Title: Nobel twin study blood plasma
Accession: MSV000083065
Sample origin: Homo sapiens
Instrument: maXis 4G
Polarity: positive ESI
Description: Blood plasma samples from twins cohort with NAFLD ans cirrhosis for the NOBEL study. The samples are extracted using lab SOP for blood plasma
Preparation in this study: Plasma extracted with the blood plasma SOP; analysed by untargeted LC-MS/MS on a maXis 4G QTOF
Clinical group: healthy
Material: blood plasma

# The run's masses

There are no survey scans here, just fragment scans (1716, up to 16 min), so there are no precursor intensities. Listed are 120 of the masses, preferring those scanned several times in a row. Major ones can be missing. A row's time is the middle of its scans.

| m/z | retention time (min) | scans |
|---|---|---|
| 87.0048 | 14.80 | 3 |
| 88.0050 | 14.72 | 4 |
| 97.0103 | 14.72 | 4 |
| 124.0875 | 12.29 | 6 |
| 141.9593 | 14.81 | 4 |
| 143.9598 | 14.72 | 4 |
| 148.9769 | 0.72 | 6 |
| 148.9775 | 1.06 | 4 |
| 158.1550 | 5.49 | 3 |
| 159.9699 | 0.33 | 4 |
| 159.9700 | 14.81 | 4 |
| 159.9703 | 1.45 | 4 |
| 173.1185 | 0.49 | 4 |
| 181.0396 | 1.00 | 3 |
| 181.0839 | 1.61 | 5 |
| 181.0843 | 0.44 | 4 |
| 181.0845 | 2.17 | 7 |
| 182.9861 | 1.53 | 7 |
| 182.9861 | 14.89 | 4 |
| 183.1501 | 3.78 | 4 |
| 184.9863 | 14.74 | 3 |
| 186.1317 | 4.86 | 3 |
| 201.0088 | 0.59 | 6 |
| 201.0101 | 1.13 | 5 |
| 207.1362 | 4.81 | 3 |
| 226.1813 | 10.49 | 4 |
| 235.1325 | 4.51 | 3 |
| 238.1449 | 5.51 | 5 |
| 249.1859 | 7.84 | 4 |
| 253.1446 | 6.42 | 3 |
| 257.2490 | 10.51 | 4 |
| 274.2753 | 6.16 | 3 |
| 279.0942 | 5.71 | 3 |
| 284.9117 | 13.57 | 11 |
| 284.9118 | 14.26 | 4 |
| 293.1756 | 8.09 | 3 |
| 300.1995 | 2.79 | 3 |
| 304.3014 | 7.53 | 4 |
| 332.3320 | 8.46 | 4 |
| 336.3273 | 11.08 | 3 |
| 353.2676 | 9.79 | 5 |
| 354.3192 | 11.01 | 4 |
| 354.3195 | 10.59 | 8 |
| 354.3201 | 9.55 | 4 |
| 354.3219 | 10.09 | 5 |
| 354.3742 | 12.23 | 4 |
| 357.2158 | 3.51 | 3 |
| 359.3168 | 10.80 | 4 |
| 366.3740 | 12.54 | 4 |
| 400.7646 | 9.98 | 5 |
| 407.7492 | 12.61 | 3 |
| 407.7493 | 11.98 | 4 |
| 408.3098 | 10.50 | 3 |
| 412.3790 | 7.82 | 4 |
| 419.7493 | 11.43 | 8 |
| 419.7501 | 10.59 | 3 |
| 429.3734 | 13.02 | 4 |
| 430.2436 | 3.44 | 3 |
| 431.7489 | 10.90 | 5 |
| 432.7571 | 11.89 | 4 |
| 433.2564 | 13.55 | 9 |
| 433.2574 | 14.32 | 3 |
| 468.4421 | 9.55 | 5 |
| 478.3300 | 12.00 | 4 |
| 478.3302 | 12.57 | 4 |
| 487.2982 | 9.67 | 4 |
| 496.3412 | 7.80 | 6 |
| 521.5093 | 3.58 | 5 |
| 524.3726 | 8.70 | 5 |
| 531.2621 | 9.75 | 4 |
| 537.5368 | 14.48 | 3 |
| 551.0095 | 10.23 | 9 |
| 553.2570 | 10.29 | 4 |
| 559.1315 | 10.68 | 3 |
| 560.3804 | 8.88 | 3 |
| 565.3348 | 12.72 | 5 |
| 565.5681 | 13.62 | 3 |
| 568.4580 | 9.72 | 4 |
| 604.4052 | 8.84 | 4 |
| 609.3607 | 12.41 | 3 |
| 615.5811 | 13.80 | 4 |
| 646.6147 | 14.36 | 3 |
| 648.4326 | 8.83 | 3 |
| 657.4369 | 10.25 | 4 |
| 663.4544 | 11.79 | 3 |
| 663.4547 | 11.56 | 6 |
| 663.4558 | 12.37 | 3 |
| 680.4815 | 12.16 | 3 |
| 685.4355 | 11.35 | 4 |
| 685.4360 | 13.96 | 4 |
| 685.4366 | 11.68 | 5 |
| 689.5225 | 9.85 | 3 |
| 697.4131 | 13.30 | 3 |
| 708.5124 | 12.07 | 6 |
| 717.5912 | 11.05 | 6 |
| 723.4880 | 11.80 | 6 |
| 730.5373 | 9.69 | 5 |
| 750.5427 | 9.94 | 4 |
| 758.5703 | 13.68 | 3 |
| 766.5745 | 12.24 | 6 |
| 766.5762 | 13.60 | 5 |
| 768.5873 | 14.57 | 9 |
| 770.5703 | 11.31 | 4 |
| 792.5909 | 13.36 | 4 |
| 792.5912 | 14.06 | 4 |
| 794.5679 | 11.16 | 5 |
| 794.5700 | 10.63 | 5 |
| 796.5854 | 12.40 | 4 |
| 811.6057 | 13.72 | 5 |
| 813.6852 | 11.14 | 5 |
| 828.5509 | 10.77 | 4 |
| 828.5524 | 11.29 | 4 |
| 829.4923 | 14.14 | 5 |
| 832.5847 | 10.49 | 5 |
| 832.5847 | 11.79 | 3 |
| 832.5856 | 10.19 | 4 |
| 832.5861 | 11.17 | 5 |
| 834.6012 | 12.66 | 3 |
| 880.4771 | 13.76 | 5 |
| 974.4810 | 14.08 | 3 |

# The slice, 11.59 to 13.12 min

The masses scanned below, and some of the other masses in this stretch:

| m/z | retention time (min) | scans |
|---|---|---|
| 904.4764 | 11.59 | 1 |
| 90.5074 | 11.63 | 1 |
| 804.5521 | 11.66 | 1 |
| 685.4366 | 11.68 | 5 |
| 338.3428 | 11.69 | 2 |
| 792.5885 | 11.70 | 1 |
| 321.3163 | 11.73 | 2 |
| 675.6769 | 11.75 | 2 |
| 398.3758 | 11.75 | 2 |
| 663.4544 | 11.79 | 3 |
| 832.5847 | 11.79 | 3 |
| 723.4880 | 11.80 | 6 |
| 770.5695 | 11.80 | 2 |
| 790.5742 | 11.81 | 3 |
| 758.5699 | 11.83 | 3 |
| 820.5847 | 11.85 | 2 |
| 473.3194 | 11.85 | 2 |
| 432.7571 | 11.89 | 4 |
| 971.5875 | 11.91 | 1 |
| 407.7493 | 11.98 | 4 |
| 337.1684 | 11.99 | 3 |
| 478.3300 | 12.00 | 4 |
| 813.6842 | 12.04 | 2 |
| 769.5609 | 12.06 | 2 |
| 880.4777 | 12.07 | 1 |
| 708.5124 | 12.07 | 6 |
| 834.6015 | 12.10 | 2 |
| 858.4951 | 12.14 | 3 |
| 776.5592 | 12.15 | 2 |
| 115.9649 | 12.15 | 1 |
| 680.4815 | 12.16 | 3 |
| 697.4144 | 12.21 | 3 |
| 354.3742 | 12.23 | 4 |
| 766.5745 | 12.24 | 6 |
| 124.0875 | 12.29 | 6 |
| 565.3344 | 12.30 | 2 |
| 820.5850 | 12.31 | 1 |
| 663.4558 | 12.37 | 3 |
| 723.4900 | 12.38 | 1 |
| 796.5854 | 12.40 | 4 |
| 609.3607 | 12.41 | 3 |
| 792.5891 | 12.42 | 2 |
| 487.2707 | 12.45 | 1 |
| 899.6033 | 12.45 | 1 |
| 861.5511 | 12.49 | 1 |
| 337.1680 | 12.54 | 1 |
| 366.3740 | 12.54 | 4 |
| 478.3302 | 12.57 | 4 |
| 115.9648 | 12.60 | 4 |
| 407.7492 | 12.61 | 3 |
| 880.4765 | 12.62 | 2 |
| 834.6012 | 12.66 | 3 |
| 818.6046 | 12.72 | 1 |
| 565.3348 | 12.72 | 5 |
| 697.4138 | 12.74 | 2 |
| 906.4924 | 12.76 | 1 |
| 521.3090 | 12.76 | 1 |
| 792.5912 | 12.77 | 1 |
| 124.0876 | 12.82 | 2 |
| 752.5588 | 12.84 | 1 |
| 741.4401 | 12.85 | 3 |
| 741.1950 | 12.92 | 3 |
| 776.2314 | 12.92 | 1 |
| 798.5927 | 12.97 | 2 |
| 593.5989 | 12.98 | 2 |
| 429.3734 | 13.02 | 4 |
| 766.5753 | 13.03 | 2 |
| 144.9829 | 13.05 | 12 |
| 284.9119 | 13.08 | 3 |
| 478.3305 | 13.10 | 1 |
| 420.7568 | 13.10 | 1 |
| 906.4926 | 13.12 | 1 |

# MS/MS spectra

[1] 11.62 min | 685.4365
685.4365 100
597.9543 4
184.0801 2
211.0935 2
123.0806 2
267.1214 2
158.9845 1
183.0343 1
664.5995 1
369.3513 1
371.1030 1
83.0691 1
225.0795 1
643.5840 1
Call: Best ion formula, uncertain: C42H63NaO4P+. Another ion of the same compound would help confirm this.

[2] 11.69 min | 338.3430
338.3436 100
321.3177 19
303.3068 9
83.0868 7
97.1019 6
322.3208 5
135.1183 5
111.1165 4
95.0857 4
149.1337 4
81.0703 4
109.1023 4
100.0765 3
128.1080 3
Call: Composition C22H44NO+; not identified further. A better scan would help confirm this.

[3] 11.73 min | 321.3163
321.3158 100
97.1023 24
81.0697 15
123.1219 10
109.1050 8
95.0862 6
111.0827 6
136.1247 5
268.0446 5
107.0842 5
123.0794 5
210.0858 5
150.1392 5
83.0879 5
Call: Best ion formula, uncertain: C22H41O+. A better scan would help confirm this.

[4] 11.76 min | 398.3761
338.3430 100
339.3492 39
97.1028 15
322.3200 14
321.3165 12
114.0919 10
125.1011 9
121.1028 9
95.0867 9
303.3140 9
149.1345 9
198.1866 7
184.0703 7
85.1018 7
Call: No confident formula. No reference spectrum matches.

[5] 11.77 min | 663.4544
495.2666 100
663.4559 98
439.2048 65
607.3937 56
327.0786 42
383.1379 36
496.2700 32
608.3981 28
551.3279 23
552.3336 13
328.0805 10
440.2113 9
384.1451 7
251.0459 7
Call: Neutral formula C42H63O4P ([M+H]+); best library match Tris(2,4-di-tert-butylphenyl)phosphate, SMILES CC(C)(C)c1ccc(OP(=O)(Oc2ccc(C(C)(C)C)cc2C(C)(C)C)Oc2ccc(C(C)(C)C)cc2C(C)(C)C)c(C(C)(C)C)c1. Class: Organic phosphoric acids and derivatives.
Peak assignments:
  439.2048 = C26H32O4P+
  495.2666 = C30H40O4P+ (C12H24 lost)
  551.3279 = C34H48O4P+ (C8H16 lost)
  552.3336 = C34H49O4P+•
  607.3937 = C38H56O4P+ (C4H8 lost)
  663.4559 = C42H64O4P+ precursor

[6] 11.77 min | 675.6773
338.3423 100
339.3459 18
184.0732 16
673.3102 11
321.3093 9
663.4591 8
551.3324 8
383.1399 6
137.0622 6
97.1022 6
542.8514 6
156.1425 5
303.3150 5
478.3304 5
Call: Best ion formula, uncertain: C44H87N2O2+.
Peak assignments:
  338.3423 = C22H44NO+

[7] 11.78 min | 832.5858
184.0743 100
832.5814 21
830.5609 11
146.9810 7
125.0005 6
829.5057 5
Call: C48H83NO8P+; most likely C48H82NO8P as [M+H]+. No structure assigned. Class: Glycerophospholipids.
Peak assignments:
  125.0005 = C2H6O4P+
  184.0743 = C5H15NO4P+
  832.5814 = C48H83NO8P+ precursor

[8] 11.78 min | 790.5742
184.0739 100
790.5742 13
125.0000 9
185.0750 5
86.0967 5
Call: ether phosphatidylcholine; PC O-38:7; C46H80NO7P; [M+H]+. Sum composition; the individual chains are not resolved.
Peak assignments:
  86.0967 = C5H12N+
  125.0000 = C2H6O4P+
  184.0739 = C5H15NO4P+
  790.5742 = C46H81NO7P+ precursor

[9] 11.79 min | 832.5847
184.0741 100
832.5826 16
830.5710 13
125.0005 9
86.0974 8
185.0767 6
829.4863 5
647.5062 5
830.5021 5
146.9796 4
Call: C48H83NO8P+; most likely C48H82NO8P as [M+H]+. No structure assigned. Class: Glycerophospholipids.
Peak assignments:
  125.0005 = C2H6O4P+
  184.0741 = C5H15NO4P+
  832.5826 = C48H83NO8P+ precursor

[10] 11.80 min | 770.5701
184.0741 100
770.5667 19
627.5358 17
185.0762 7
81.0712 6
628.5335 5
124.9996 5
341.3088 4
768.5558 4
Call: Best ion formula, uncertain: C43H81NO8P+.
Peak assignments:
  124.9996 = C2H6O4P+
  184.0741 = C5H15NO4P+
  627.5358 = C41H71O4+
  770.5667 = C43H81NO8P+ precursor

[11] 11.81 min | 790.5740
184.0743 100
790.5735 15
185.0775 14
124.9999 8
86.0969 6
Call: Likely the lipid PC O-38:7 (C46H80NO7P, [M+H]+).
Peak assignments:
  86.0969 = C5H12N+
  124.9999 = C2H6O4P+
  184.0743 = C5H15NO4P+
  790.5735 = C46H81NO7P+ precursor

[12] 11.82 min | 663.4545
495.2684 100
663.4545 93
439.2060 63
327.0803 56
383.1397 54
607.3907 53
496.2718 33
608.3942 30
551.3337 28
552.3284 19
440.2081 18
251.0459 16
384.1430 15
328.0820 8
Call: [M+H]+, C42H63O4P, CC(C)(C)c1ccc(OP(=O)(Oc2ccc(C(C)(C)C)cc2C(C)(C)C)Oc2ccc(C(C)(C)C)cc2C(C)(C)C)c(C(C)(C)C)c1, Tris(2,4-di-tert-butylphenyl)phosphate [level 2]. (Organic acids and derivatives > Organic phosphoric acids and derivatives).
Peak assignments:
  383.1397 = C22H24O4P+
  495.2684 = C30H40O4P+ (C12H24 lost)
  607.3907 = C38H56O4P+ (C4H8 lost)
  663.4545 = C42H64O4P+ precursor

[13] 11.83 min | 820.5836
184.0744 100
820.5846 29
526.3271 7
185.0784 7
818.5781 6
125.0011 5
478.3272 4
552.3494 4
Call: Composition C47H83NO8P+; not identified further.

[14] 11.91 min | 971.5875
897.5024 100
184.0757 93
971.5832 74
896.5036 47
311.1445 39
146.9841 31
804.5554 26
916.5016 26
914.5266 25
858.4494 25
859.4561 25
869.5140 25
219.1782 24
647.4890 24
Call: No confident formula. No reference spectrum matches.

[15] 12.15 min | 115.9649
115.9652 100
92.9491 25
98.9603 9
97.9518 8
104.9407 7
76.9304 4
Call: Likely inorganic or metal-containing ion.

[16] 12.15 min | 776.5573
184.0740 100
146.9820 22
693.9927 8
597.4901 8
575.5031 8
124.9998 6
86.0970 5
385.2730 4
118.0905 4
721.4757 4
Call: Best ion formula, uncertain: C45H79NO7P+.
Peak assignments:
  86.0970 = C5H12N+
  124.9998 = C2H6O4P+
  184.0740 = C5H15NO4P+
  575.5031 = C37H67O4+

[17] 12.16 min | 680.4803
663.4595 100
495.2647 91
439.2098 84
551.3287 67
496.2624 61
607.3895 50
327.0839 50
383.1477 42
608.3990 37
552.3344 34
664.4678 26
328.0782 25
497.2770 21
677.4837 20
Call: Composition C42H67NO4P+; not identified further.

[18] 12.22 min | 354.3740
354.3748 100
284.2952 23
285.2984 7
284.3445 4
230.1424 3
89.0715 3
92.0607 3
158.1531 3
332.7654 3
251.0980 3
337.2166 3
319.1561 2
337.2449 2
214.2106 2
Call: C23H48NO+; most likely C23H47NO as [M+H]+. No structure assigned.

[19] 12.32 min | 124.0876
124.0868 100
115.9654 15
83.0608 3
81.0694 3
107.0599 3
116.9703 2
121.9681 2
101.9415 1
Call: Best ion formula, uncertain: C6H10N3+.

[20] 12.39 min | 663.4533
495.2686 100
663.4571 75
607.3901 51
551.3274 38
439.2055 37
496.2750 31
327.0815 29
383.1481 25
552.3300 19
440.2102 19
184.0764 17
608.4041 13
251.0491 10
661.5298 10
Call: [M+H]+ of C42H63O4P; probably Tris(2,4-di-tert-butylphenyl)phosphate, CC(C)(C)c1ccc(OP(=O)(Oc2ccc(C(C)(C)C)cc2C(C)(C)C)Oc2ccc(C(C)(C)C)cc2C(C)(C)C)c(C(C)(C)C)c1 or a near isomer. Class: Organic phosphoric acids and derivatives.
Structure candidates for C42H63O4P [M+H]+, most likely first:
  Tris(2,4-di-tert-butylphenyl)phosphate, CC(C)(C)c1ccc(OP(=O)(Oc2ccc(C(C)(C)C)cc2C(C)(C)C)Oc2ccc(C(C)(C)C)cc2C(C)(C)C)c(C(C)(C)C)c1 0.43
  tris(2,6-ditert-butylphenyl) phosphate, CC(C)(C)c1cccc(C(C)(C)C)c1OP(=O)(Oc1c(C(C)(C)C)cccc1C(C)(C)C)Oc1c(C(C)(C)C)cccc1C(C)(C)C 0.05
  tris(2,3-ditert-butylphenyl) phosphate, CC(C)(C)c1cccc(OP(=O)(Oc2cccc(C(C)(C)C)c2C(C)(C)C)Oc2cccc(C(C)(C)C)c2C(C)(C)C)c1C(C)(C)C 0.04
  none of these 0.48
Peak assignments:
  439.2055 = C26H32O4P+
  440.2102 = C26H33O4P+•
  495.2686 = C30H40O4P+ (C12H24 lost)
  496.2750 = C30H41O4P+•
  551.3274 = C34H48O4P+ (C8H16 lost)
  607.3901 = C38H56O4P+ (C4H8 lost)
  663.4571 = C42H64O4P+ precursor

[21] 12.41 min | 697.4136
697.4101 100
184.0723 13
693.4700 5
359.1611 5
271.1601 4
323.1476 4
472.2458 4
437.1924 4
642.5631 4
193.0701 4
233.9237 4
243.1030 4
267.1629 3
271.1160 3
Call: No confident formula. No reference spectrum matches.

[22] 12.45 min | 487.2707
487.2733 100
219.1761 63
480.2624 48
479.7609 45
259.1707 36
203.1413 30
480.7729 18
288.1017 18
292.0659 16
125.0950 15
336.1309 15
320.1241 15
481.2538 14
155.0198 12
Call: No confident formula. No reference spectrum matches.

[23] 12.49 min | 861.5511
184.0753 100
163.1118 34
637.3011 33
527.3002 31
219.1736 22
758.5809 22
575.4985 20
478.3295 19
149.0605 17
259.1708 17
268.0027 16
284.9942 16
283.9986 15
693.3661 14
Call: No confident formula. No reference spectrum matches.

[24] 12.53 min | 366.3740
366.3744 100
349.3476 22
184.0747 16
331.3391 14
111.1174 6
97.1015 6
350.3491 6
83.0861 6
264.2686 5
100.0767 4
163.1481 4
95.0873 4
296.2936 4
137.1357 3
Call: Mass differences fit NH3 to 349.3476. No confident formula. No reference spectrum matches.

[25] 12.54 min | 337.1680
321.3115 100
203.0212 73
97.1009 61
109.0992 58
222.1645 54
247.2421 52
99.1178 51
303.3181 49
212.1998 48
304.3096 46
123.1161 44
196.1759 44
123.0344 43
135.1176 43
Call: No confident formula. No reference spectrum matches.

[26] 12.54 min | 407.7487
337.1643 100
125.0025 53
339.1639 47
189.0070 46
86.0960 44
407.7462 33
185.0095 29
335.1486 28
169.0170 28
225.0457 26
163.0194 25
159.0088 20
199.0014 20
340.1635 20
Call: No confident formula. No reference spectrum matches.

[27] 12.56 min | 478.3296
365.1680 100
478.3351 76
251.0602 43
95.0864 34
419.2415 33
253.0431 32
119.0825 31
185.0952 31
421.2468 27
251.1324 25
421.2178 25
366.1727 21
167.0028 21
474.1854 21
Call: Best ion formula, uncertain: C24H49NO6P+. A better scan would help confirm this.

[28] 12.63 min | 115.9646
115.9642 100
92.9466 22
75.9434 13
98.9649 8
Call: Likely inorganic or metal-containing ion. A better scan would help confirm this.

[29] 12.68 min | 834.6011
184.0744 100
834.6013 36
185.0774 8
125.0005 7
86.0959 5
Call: Composition C48H85NO8P+; not identified further. A better scan would help confirm this.

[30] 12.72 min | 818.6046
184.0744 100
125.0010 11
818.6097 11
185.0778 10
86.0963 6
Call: Composition C48H85NO7P+; not identified further. A better scan would help confirm this.

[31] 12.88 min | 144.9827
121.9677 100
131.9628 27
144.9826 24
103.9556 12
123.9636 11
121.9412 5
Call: Likely inorganic or metal-containing ion.

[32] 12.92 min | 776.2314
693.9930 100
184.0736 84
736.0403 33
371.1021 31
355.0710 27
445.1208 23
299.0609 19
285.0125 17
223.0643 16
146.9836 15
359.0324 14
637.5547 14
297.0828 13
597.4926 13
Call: Likely siloxane background ion. A better scan would help confirm this.

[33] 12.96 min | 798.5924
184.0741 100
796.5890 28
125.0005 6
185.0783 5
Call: Best ion formula, uncertain: C45H83NO8P+.

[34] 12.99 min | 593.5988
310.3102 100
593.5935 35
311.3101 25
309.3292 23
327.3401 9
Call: [M+H]+ of C38H76N2O2; a weak lead is CCCCCCCCCCCCCCCCCC(=O)NCCNC(=O)CCCCCCCCCCCCCCCCC or something close to it. A better scan would help confirm this.
Peak assignments:
  310.3102 = C20H40NO+
  593.5935 = C38H77N2O2+ precursor

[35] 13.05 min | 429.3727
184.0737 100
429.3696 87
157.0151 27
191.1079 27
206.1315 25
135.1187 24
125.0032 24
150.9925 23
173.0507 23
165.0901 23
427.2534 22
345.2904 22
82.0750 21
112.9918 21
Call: No confident formula. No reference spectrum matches.

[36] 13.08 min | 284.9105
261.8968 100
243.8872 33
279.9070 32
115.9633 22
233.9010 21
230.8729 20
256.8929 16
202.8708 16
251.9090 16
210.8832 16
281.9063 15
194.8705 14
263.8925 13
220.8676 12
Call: Likely inorganic or metal-containing ion.

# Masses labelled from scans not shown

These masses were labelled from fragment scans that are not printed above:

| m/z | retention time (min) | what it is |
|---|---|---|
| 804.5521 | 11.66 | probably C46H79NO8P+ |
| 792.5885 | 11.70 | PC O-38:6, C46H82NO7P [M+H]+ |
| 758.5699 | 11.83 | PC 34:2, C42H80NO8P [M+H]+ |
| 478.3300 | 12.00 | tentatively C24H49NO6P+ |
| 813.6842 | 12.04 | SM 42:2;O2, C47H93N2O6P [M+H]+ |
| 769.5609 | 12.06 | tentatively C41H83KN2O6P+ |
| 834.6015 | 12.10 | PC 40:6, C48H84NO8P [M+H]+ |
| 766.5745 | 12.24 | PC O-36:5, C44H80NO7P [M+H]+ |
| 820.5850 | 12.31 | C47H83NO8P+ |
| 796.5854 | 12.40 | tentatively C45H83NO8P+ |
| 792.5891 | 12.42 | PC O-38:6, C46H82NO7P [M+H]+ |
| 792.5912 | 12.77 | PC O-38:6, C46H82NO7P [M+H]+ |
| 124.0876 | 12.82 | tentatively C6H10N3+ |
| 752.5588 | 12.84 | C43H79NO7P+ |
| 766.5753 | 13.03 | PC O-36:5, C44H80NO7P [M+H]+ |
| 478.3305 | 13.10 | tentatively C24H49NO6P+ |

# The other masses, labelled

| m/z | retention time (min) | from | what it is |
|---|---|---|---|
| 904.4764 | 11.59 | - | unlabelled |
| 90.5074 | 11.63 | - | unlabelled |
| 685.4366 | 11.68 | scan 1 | tentatively C42H63NaO4P+ |
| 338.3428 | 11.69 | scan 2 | probably C22H44NO+ |
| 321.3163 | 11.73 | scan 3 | tentatively C22H41O+ |
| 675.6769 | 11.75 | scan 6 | tentatively C44H87N2O2+ |
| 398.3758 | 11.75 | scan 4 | unlabelled |
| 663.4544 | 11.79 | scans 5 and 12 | putatively Tris(2,4-di-tert-butylphenyl)phosphate, C42H63O4P [M+H]+, usually a lab contaminant |
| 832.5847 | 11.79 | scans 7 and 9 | probably C48H82NO8P [M+H]+ |
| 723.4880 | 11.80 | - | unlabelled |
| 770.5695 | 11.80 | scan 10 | tentatively C43H81NO8P+ |
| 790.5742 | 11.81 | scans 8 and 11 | PC O-38:7, C46H80NO7P [M+H]+ |
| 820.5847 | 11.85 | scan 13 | probably C47H83NO8P+ |
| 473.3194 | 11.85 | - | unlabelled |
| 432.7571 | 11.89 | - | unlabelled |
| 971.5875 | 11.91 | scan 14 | unlabelled |
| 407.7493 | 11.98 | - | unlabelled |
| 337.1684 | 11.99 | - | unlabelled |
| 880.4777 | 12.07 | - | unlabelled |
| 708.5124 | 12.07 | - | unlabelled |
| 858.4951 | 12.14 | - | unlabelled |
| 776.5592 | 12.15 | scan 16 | tentatively C45H79NO7P+ |
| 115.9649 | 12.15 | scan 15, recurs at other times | probably an inorganic or metal-containing ion (perhaps background, or a peak's tail) |
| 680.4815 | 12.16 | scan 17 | probably C42H67NO4P+ |
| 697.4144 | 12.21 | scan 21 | unlabelled |
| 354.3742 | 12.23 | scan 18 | probably C23H47NO [M+H]+ |
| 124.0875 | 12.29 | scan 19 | tentatively C6H10N3+ |
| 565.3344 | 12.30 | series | likely an ethoxylated polymer, one of a series with steps of C2H4O |
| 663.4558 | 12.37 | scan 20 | likely Tris(2,4-di-tert-butylphenyl)phosphate or an isomer, C42H63O4P [M+H]+, usually a lab contaminant |
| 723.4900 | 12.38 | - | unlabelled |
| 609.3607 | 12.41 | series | likely an ethoxylated polymer, one of a series with steps of C2H4O |
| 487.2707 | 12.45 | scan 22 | unlabelled |
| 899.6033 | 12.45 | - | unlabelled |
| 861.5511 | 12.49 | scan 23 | unlabelled |
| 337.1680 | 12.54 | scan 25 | unlabelled |
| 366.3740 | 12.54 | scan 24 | unlabelled |
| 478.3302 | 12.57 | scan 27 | tentatively C24H49NO6P+ |
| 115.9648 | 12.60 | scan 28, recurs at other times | probably an inorganic or metal-containing ion (perhaps background, or a peak's tail) |
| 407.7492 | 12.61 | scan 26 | unlabelled |
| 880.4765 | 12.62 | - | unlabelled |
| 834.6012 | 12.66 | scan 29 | probably C48H85NO8P+ |
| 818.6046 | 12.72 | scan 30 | probably C48H85NO7P+ |
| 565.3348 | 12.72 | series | likely an ethoxylated polymer, one of a series with steps of C2H4O |
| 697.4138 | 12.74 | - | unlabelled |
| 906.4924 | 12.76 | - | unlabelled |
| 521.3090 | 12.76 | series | likely an ethoxylated polymer, one of a series with steps of C2H4O |
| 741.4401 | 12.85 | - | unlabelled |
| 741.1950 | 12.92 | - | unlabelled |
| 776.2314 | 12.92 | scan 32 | probably a siloxane background ion |
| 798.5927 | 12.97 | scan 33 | perhaps an isotope peak of C45H83NO8P+ |
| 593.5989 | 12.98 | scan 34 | tentatively CCCCCCCCCCCCCCCCCC(=O)NCCNC(=O)CCCCCCCCCCCCCCCCC or an isomer, C38H76N2O2 [M+H]+, usually a lab contaminant |
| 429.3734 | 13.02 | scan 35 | unlabelled |
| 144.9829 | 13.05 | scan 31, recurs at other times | probably an inorganic or metal-containing ion (perhaps background, or a peak's tail) |
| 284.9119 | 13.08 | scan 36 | probably an inorganic or metal-containing ion |
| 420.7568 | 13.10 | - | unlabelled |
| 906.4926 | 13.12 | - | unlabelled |